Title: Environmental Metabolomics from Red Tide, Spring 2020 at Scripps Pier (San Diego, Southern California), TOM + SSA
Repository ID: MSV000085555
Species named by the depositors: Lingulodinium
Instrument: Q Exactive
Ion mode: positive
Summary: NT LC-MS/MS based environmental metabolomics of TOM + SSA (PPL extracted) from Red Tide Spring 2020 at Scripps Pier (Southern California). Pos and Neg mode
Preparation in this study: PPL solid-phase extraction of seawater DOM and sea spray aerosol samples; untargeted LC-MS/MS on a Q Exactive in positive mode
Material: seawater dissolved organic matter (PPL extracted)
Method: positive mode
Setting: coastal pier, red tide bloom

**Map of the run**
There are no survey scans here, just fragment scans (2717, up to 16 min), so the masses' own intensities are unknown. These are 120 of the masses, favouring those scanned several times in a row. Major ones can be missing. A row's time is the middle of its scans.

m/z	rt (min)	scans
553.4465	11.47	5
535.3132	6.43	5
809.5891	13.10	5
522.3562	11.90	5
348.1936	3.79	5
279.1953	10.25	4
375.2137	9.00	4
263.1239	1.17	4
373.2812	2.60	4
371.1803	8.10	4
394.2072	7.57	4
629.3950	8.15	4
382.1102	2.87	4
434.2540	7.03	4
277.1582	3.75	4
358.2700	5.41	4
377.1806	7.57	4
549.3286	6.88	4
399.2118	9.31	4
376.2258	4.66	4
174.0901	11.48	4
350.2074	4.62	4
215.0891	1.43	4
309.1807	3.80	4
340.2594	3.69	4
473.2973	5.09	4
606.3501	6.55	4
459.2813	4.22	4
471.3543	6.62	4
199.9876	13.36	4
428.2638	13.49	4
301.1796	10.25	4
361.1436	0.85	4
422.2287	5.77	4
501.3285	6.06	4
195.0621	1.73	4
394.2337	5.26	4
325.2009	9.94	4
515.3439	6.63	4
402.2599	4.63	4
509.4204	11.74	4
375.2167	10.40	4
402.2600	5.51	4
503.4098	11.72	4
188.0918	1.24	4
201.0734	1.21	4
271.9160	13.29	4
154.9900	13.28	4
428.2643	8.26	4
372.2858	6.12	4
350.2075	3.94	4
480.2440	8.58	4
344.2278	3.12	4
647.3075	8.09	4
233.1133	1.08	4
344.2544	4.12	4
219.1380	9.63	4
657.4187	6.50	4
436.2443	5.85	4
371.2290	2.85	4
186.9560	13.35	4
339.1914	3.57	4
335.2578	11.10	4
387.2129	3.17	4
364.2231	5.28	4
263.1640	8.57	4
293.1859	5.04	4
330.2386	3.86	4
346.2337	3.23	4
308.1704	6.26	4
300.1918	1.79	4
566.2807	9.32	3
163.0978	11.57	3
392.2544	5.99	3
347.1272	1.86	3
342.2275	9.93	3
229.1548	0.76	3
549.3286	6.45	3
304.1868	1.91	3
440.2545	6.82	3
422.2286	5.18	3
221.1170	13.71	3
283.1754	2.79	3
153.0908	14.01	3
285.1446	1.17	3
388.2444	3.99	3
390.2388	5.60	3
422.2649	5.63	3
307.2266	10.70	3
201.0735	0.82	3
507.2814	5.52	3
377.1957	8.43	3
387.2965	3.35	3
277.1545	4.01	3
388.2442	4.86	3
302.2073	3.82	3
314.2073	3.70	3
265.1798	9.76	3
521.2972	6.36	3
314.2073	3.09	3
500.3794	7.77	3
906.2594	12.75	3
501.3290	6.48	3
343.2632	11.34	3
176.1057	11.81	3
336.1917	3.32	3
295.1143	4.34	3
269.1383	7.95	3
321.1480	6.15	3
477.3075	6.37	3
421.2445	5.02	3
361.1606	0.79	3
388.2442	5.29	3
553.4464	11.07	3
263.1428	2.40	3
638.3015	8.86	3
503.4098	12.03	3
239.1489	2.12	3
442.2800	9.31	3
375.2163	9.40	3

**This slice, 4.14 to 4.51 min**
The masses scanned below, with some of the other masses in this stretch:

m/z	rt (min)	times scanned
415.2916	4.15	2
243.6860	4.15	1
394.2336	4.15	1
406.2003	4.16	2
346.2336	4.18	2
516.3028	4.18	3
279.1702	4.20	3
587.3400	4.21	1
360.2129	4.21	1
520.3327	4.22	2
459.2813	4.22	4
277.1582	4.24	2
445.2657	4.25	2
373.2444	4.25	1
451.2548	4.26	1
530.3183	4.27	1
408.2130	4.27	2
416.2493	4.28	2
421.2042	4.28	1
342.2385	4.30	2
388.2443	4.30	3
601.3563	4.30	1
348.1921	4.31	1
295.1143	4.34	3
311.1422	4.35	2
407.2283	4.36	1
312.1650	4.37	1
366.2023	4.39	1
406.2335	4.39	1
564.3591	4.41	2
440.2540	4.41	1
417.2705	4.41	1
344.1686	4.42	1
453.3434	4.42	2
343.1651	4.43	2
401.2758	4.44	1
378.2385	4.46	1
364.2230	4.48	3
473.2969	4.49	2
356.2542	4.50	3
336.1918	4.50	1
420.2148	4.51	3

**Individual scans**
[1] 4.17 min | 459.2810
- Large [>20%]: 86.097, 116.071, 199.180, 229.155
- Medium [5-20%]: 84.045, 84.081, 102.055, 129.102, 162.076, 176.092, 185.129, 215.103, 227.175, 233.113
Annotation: Ion formula probably C21H39N4O7+.
Annotated peaks: 233.113 = C9H17N2O5+; 229.155 = C11H21N2O3+; 227.175 = C12H23N2O2+; 215.103 = C9H15N2O4+; 199.180 = C11H23N2O+; 185.129 = C9H17N2O2+; 176.092 = C7H14NO4+; 162.076 = C6H12NO4+; 129.102 = C6H13N2O+; 116.071 = C5H10NO2+; 102.055 = C4H8NO2+; 86.097 = C5H12N+; 84.081 = C5H10N+; 84.045 = C4H6NO+

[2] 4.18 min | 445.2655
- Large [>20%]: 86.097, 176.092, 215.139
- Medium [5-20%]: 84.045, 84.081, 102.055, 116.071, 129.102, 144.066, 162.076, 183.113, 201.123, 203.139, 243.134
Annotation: Ion formula probably C20H37N4O7+.
Annotated peaks: 243.134 = C11H19N2O4+; 215.139 = C10H19N2O3+; 203.139 = C9H19N2O3+; 201.123 = C9H17N2O3+; 183.113 = C9H15N2O2+; 176.092 = C7H14NO4+; 162.076 = C6H12NO4+; 144.066 = C6H10NO3+; 129.102 = C6H13N2O+; 116.071 = C5H10NO2+; 102.055 = C4H8NO2+; 86.097 = C5H12N+; 84.081 = C5H10N+; 84.045 = C4H6NO+

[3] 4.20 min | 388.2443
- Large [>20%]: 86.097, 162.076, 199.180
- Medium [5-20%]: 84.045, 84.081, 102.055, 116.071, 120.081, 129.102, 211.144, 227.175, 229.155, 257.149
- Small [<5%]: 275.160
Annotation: Likely formula C18H33N3O6 ([M+H]+, ion C18H34N3O6+).
Annotated peaks: 275.160 = C12H23N2O5+; 257.149 = C12H21N2O4+; 229.155 = C11H21N2O3+; 227.175 = C12H23N2O2+; 211.144 = C11H19N2O2+; 199.180 = C11H23N2O+; 162.076 = C6H12NO4+; 129.102 = C6H13N2O+; 116.071 = C5H10NO2+; 102.055 = C4H8NO2+; 86.097 = C5H12N+; 84.081 = C5H10N+; 84.045 = C4H6NO+

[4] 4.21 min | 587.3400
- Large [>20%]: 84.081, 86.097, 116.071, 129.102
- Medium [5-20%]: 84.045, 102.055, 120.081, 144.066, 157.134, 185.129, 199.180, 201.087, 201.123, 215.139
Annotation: Small ions: 157.134 C8H17N2O+, 144.066 C6H10NO3+, 129.102 C6H13N2O+, 116.071 C5H10NO2+, 102.055 C4H8NO2+, 86.097 C5H12N+, 84.081 C5H10N+, 84.045 C4H6NO+. Tentative formulas, best first: C26H47N6O9+ 0.49. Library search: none.

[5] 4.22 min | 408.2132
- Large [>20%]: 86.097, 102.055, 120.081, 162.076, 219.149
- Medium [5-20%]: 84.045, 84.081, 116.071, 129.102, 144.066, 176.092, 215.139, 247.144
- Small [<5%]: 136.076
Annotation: Likely formula C20H29N3O6 ([M+H]+, ion C20H30N3O6+).
Annotated peaks: 247.144 = C14H19N2O2+; 219.149 = C13H19N2O+; 215.139 = C10H19N2O3+; 176.092 = C7H14NO4+; 162.076 = C6H12NO4+; 144.066 = C6H10NO3+; 136.076 = C8H10NO+; 129.102 = C6H13N2O+; 116.071 = C5H10NO2+; 102.055 = C4H8NO2+; 86.097 = C5H12N+; 84.081 = C5H10N+; 84.045 = C4H6NO+

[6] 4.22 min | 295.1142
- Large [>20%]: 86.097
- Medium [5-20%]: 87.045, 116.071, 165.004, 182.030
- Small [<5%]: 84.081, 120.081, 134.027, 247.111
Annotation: Likely formula C11H22N2O3S2 ([M+H]+, ion C11H23N2O3S2+). Likely class: Carboxylic acids and derivatives.
Annotated peaks: 247.111 = C10H19N2O3S+ (loss of CH4S); 182.030 = C5H12NO2S2+; 165.004 = C5H9O2S2+; 134.027 = C4H8NO2S+; 116.071 = C5H10NO2+; 87.045 = C4H7O2+; 86.097 = C5H12N+

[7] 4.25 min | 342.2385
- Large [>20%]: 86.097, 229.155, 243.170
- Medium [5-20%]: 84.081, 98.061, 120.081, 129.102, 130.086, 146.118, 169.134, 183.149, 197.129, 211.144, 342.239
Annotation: Likely formula C17H31N3O4 ([M+H]+, ion C17H32N3O4+).
Annotated peaks: 342.239 = C17H32N3O4+ precursor; 243.170 = C12H23N2O3+ (loss of C5H9NO); 229.155 = C11H21N2O3+; 211.144 = C11H19N2O2+; 197.129 = C10H17N2O2+; 183.149 = C10H19N2O+; 169.134 = C9H17N2O+; 146.118 = C7H16NO2+; 130.086 = C6H12NO2+; 129.102 = C6H13N2O+; 98.061 = C5H8NO+; 86.097 = C5H12N+; 84.081 = C5H10N+

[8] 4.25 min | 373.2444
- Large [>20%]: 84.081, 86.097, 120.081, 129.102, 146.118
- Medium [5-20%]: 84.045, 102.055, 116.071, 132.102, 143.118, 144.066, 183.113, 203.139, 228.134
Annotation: Ion formula probably C17H33N4O5+.
Annotated peaks: 228.134 = C10H18N3O3+; 203.139 = C9H19N2O3+; 183.113 = C9H15N2O2+; 146.118 = C7H16NO2+; 144.066 = C6H10NO3+; 143.118 = C7H15N2O+; 132.102 = C6H14NO2+; 129.102 = C6H13N2O+; 116.071 = C5H10NO2+; 102.055 = C4H8NO2+; 86.097 = C5H12N+; 84.081 = C5H10N+; 84.045 = C4H6NO+

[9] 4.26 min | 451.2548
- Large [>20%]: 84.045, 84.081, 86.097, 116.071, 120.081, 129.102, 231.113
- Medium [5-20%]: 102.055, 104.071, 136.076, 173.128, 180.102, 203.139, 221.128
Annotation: Ion formula probably C22H35N4O6+.
Annotated peaks: 231.113 = C13H15N2O2+; 221.128 = C12H17N2O2+; 203.139 = C9H19N2O3+; 180.102 = C10H14NO2+; 173.128 = C8H17N2O2+; 136.076 = C8H10NO+; 129.102 = C6H13N2O+; 116.071 = C5H10NO2+; 104.071 = C4H10NO2+; 102.055 = C4H8NO2+; 86.097 = C5H12N+; 84.081 = C5H10N+; 84.045 = C4H6NO+

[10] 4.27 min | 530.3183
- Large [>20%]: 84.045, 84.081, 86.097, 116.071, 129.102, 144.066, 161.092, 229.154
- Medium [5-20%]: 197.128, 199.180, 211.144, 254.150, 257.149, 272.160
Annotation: Ion formula probably C24H44N5O8+. A better scan would help confirm this.
Annotated peaks: 272.160 = C12H22N3O4+; 257.149 = C12H21N2O4+; 254.150 = C12H20N3O3+; 229.154 = C11H21N2O3+; 211.144 = C11H19N2O2+; 199.180 = C11H23N2O+; 197.128 = C10H17N2O2+; 161.092 = C6H13N2O3+; 144.066 = C6H10NO3+; 129.102 = C6H13N2O+; 116.071 = C5H10NO2+; 86.097 = C5H12N+; 84.081 = C5H10N+; 84.045 = C4H6NO+

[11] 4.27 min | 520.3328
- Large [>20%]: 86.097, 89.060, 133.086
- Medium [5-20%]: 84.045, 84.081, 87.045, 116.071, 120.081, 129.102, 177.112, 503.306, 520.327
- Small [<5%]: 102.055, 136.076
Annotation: The ion is C22H50NO12+.
Annotated peaks: 520.327 = C22H50NO12+ precursor; 503.306 = C22H47O12+ (loss of NH3); 177.112 = C8H17O4+; 133.086 = C6H13O3+; 89.060 = C4H9O2+; 87.045 = C4H7O2+

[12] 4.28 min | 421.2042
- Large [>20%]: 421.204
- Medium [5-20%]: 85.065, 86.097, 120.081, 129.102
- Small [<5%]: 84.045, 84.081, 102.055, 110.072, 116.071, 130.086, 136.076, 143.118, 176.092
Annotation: Small ions: 143.118 C7H15N2O+, 136.076 C8H10NO+, 130.086 C6H12NO2+, 129.102 C6H13N2O+, 116.071 C5H10NO2+, 110.072 C5H8N3+, 102.055 C4H8NO2+, 86.097 C5H12N+, 85.065 C5H9O+, 84.081 C5H10N+, 84.045 C4H6NO+. No formula scored well. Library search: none.

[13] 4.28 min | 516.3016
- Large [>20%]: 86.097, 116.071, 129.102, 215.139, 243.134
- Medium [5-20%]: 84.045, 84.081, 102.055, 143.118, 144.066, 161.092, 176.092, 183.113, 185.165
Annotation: Ion formula probably C23H42N5O8+. A better scan would help confirm this.
Annotated peaks: 243.134 = C11H19N2O4+; 215.139 = C10H19N2O3+; 185.165 = C10H21N2O+; 183.113 = C9H15N2O2+; 176.092 = C7H14NO4+; 161.092 = C6H13N2O3+; 144.066 = C6H10NO3+; 143.118 = C7H15N2O+; 129.102 = C6H13N2O+; 116.071 = C5H10NO2+; 102.055 = C4H8NO2+; 86.097 = C5H12N+; 84.081 = C5H10N+; 84.045 = C4H6NO+

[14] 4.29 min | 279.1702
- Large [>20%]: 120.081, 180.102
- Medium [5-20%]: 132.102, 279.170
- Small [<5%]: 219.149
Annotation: Likely formula C15H22N2O3 ([M+H]+, ion C15H23N2O3+).
Structure candidates for C15H22N2O3 [M+H]+, most likely first: COC(=O)C(Cc1ccccc1)NC(=O)C(N)C(C)C (0.19); something else (0.81)
Annotated peaks: 279.170 = C15H23N2O3+ precursor; 219.149 = C13H19N2O+ (loss of C2H4O2); 180.102 = C10H14NO2+ (loss of C5H9NO); 132.102 = C6H14NO2+

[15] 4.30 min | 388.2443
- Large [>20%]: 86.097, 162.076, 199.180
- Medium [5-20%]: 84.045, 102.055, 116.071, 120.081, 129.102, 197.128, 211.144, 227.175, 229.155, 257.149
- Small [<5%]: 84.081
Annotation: Likely formula C18H33N3O6 ([M+H]+, ion C18H34N3O6+).
Annotated peaks: 257.149 = C12H21N2O4+; 229.155 = C11H21N2O3+; 227.175 = C12H23N2O2+; 211.144 = C11H19N2O2+; 199.180 = C11H23N2O+; 197.128 = C10H17N2O2+; 162.076 = C6H12NO4+; 129.102 = C6H13N2O+; 116.071 = C5H10NO2+; 102.055 = C4H8NO2+; 86.097 = C5H12N+; 84.081 = C5H10N+; 84.045 = C4H6NO+

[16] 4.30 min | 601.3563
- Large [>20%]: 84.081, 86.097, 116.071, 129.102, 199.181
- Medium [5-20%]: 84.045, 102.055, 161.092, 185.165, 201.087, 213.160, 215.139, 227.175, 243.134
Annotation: Small ions: 161.092 C6H13N2O3+, 129.102 C6H13N2O+, 116.071 C5H10NO2+, 102.055 C4H8NO2+, 86.097 C5H12N+, 84.081 C5H10N+, 84.045 C4H6NO+. Tentative formulas, best first: C27H49N6O9+ 0.21. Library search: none.

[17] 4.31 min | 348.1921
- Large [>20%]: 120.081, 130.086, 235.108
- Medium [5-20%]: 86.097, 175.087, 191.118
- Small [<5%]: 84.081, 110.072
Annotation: Likely formula C18H25N3O4 ([M+H]+, ion C18H26N3O4+).
Annotated peaks: 235.108 = C12H15N2O3+; 191.118 = C11H15N2O+; 175.087 = C10H11N2O+; 130.086 = C6H12NO2+; 86.097 = C5H12N+

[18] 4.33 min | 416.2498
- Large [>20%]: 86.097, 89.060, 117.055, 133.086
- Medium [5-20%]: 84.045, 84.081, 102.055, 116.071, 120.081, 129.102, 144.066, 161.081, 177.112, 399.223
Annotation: The ion is C17H38NO10+.
Annotated peaks: 399.223 = C17H35O10+ (loss of NH3); 177.112 = C8H17O4+; 161.081 = C7H13O4+; 133.086 = C6H13O3+; 117.055 = C5H9O3+; 89.060 = C4H9O2+

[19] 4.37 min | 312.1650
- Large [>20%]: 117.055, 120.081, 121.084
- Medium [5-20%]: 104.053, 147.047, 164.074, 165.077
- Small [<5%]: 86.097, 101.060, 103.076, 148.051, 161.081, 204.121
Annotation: Tentative formulas, best first: C12H26NO8+ 0.54. Top candidate: [M+NH4]+ of C12H22O8. Assuming C12H26NO8+: peaks explained: 161.081 C7H13O4+, 117.055 C5H9O3+, 103.076 C5H11O2+, 101.060 C5H9O2+. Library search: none.

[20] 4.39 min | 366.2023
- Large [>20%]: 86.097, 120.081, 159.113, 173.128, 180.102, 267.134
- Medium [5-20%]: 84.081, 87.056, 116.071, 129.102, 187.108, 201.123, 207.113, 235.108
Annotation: Likely formula C18H27N3O5 ([M+H]+, ion C18H28N3O5+). Likely class: Polypeptides.
Annotated peaks: 267.134 = C13H19N2O4+ (loss of C5H9NO); 235.108 = C12H15N2O3+; 207.113 = C11H15N2O2+; 201.123 = C9H17N2O3+; 187.108 = C8H15N2O3+; 180.102 = C10H14NO2+; 173.128 = C8H17N2O2+; 159.113 = C7H15N2O2+; 129.102 = C6H13N2O+; 116.071 = C5H10NO2+; 87.056 = C3H7N2O+; 86.097 = C5H12N+; 84.081 = C5H10N+

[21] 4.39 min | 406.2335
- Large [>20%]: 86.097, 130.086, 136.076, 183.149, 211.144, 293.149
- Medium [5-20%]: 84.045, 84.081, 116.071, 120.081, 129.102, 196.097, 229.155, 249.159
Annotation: Likely formula C21H31N3O5 ([M+H]+, ion C21H32N3O5+).
Annotated peaks: 293.149 = C15H21N2O4+; 249.159 = C14H21N2O2+; 229.155 = C11H21N2O3+; 211.144 = C11H19N2O2+; 196.097 = C10H14NO3+; 183.149 = C10H19N2O+; 136.076 = C8H10NO+; 130.086 = C6H12NO2+; 129.102 = C6H13N2O+; 116.071 = C5H10NO2+; 86.097 = C5H12N+; 84.081 = C5H10N+; 84.045 = C4H6NO+

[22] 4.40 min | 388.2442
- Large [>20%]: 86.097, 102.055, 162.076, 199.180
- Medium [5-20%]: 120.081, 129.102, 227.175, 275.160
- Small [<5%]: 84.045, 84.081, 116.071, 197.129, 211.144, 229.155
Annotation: Likely formula C18H33N3O6 ([M+H]+, ion C18H34N3O6+).
Annotated peaks: 275.160 = C12H23N2O5+; 227.175 = C12H23N2O2+; 199.180 = C11H23N2O+; 162.076 = C6H12NO4+; 129.102 = C6H13N2O+; 102.055 = C4H8NO2+; 86.097 = C5H12N+; 84.081 = C5H10N+

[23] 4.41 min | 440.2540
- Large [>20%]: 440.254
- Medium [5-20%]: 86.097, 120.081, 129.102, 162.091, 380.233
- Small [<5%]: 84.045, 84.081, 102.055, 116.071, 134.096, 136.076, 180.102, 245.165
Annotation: Likely formula C25H33N3O4 ([M+H]+, ion C25H34N3O4+).
Structure candidates for C25H33N3O4 [M+H]+, most likely first: COC(=O)C(Cc1ccccc1)NC(=O)C(CC(C)C)NC(=O)C(N)Cc1ccccc1 (0.07); COC(=O)C(Cc1ccccc1)NC(=O)C(Cc1ccccc1)NC(=O)C(N)CC(C)C (in silico) (0.04); CCC(C)C(NC(=O)C(N)CCc1ccccc1)C(=O)NC(Cc1ccccc1)C(=O)O (0.03); something else (0.86)
Annotated peaks: 440.254 = C25H34N3O4+ precursor; 380.233 = C23H30N3O2+ (loss of C2H4O2); 245.165 = C15H21N2O+; 180.102 = C10H14NO2+; 162.091 = C10H12NO+; 136.076 = C8H10NO+; 134.096 = C9H12N+; 129.102 = C6H13N2O+; 116.071 = C5H10NO2+; 102.055 = C4H8NO2+; 86.097 = C5H12N+; 84.081 = C5H10N+; 84.045 = C4H6NO+

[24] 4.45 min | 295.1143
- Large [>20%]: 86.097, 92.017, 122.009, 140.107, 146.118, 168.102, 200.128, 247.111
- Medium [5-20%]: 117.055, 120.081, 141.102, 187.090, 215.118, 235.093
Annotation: Best formula C11H22N2O3S2 as [M+H]+; not identified further.
Annotated peaks: 247.111 = C10H19N2O3S+ (loss of CH4S); 235.093 = C9H19N2OS2+ (loss of C2H4O2); 200.128 = C10H18NO3+ (loss of CH5NS2); 187.090 = C8H15N2OS+; 168.102 = C9H14NO2+; 146.118 = C7H16NO2+; 141.102 = C7H13N2O+; 140.107 = C8H14NO+; 122.009 = C3H8NS2+; 117.055 = C5H9O3+; 92.017 = C2H6NOS+; 86.097 = C5H12N+

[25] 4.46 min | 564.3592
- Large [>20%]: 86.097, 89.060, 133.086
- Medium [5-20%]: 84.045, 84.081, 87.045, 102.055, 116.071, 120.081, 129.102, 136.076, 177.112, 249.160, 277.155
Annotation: The ion is C24H54NO13+.
Annotated peaks: 177.112 = C8H17O4+; 133.086 = C6H13O3+; 89.060 = C4H9O2+; 87.045 = C4H7O2+

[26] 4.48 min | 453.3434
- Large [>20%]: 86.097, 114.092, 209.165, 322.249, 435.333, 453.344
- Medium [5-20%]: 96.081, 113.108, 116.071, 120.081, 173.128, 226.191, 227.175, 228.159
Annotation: The ion is C24H45N4O4+.
Annotated peaks: 453.344 = C24H45N4O4+ precursor; 435.333 = C24H43N4O3+ (loss of H2O); 322.249 = C18H32N3O2+; 228.159 = C12H22NO3+; 227.175 = C12H23N2O2+; 226.191 = C12H24N3O+; 209.165 = C12H21N2O+; 173.128 = C8H17N2O2+; 116.071 = C5H10NO2+; 114.092 = C6H12NO+; 113.108 = C6H13N2+; 96.081 = C6H10N+; 86.097 = C5H12N+

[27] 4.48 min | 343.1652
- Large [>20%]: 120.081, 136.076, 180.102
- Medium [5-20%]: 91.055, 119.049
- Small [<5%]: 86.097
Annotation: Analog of Tyr-Phe (NC(Cc1ccc(O)cc1)C(=O)NC(Cc1ccccc1)C(=O)O); mass difference +14.0157, +CH2. 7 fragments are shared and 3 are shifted. Formula C19H22N2O4, [M+H]+. Probably one more CH2 (methylated form or homolog); the site is not known. Treat the relationship as a lead only.
Annotated peaks: 180.102 = C10H14NO2+; 136.076 = C8H10NO+; 119.049 = C8H7O+; 91.055 = C7H7+; 86.097 = C5H12N+

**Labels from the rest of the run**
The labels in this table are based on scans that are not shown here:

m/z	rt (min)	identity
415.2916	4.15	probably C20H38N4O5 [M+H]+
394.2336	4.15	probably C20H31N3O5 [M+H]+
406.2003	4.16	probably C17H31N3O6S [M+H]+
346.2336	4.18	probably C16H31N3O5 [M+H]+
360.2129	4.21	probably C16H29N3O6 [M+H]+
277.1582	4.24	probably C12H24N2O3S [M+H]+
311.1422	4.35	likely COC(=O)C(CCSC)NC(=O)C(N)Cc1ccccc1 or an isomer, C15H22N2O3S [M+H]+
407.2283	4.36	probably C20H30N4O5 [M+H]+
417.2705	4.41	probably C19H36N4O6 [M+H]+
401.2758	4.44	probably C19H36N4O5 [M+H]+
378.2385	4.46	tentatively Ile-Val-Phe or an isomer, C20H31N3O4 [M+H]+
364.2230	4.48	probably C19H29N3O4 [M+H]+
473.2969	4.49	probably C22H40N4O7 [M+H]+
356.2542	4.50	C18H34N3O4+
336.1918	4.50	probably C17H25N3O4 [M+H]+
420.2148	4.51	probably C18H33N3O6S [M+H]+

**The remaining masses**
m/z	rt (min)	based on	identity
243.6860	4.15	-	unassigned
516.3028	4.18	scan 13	tentatively C23H42N5O8+
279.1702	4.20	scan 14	probably C15H22N2O3 [M+H]+
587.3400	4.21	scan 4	unassigned
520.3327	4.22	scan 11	C22H50NO12+
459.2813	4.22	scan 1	tentatively C21H39N4O7+
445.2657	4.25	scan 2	tentatively C20H37N4O7+
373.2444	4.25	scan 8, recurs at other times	tentatively C17H33N4O5+ (perhaps background, or a peak's tail)
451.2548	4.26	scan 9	tentatively C22H35N4O6+
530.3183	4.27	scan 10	tentatively C24H44N5O8+
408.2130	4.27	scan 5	probably C20H29N3O6 [M+H]+
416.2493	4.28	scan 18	C17H38NO10+, in a PEG-type series, so probably a contaminant
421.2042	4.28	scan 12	unassigned
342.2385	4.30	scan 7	probably C17H31N3O4 [M+H]+
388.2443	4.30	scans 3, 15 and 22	probably C18H33N3O6 [M+H]+
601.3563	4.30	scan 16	unassigned
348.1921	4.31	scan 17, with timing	probably [M+H-H2O]+ of the molecule that gives 366.2023 (C18H27N3O5)
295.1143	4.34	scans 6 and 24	probably C11H22N2O3S2 [M+H]+
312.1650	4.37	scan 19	unassigned
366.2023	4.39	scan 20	probably C18H27N3O5 [M+H]+
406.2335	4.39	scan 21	probably C21H31N3O5 [M+H]+
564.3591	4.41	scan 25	C24H54NO13+
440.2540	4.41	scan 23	probably C25H33N3O4 [M+H]+
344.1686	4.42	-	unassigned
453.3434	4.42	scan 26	C24H45N4O4+
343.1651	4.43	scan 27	probably C19H22N2O4 [M+H]+

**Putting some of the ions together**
- At 4.39 min, 2 masses probably come from one molecule, C18H27N3O5: 366.2023 [M+H]+ and 348.1921 [M+H-H2O]+.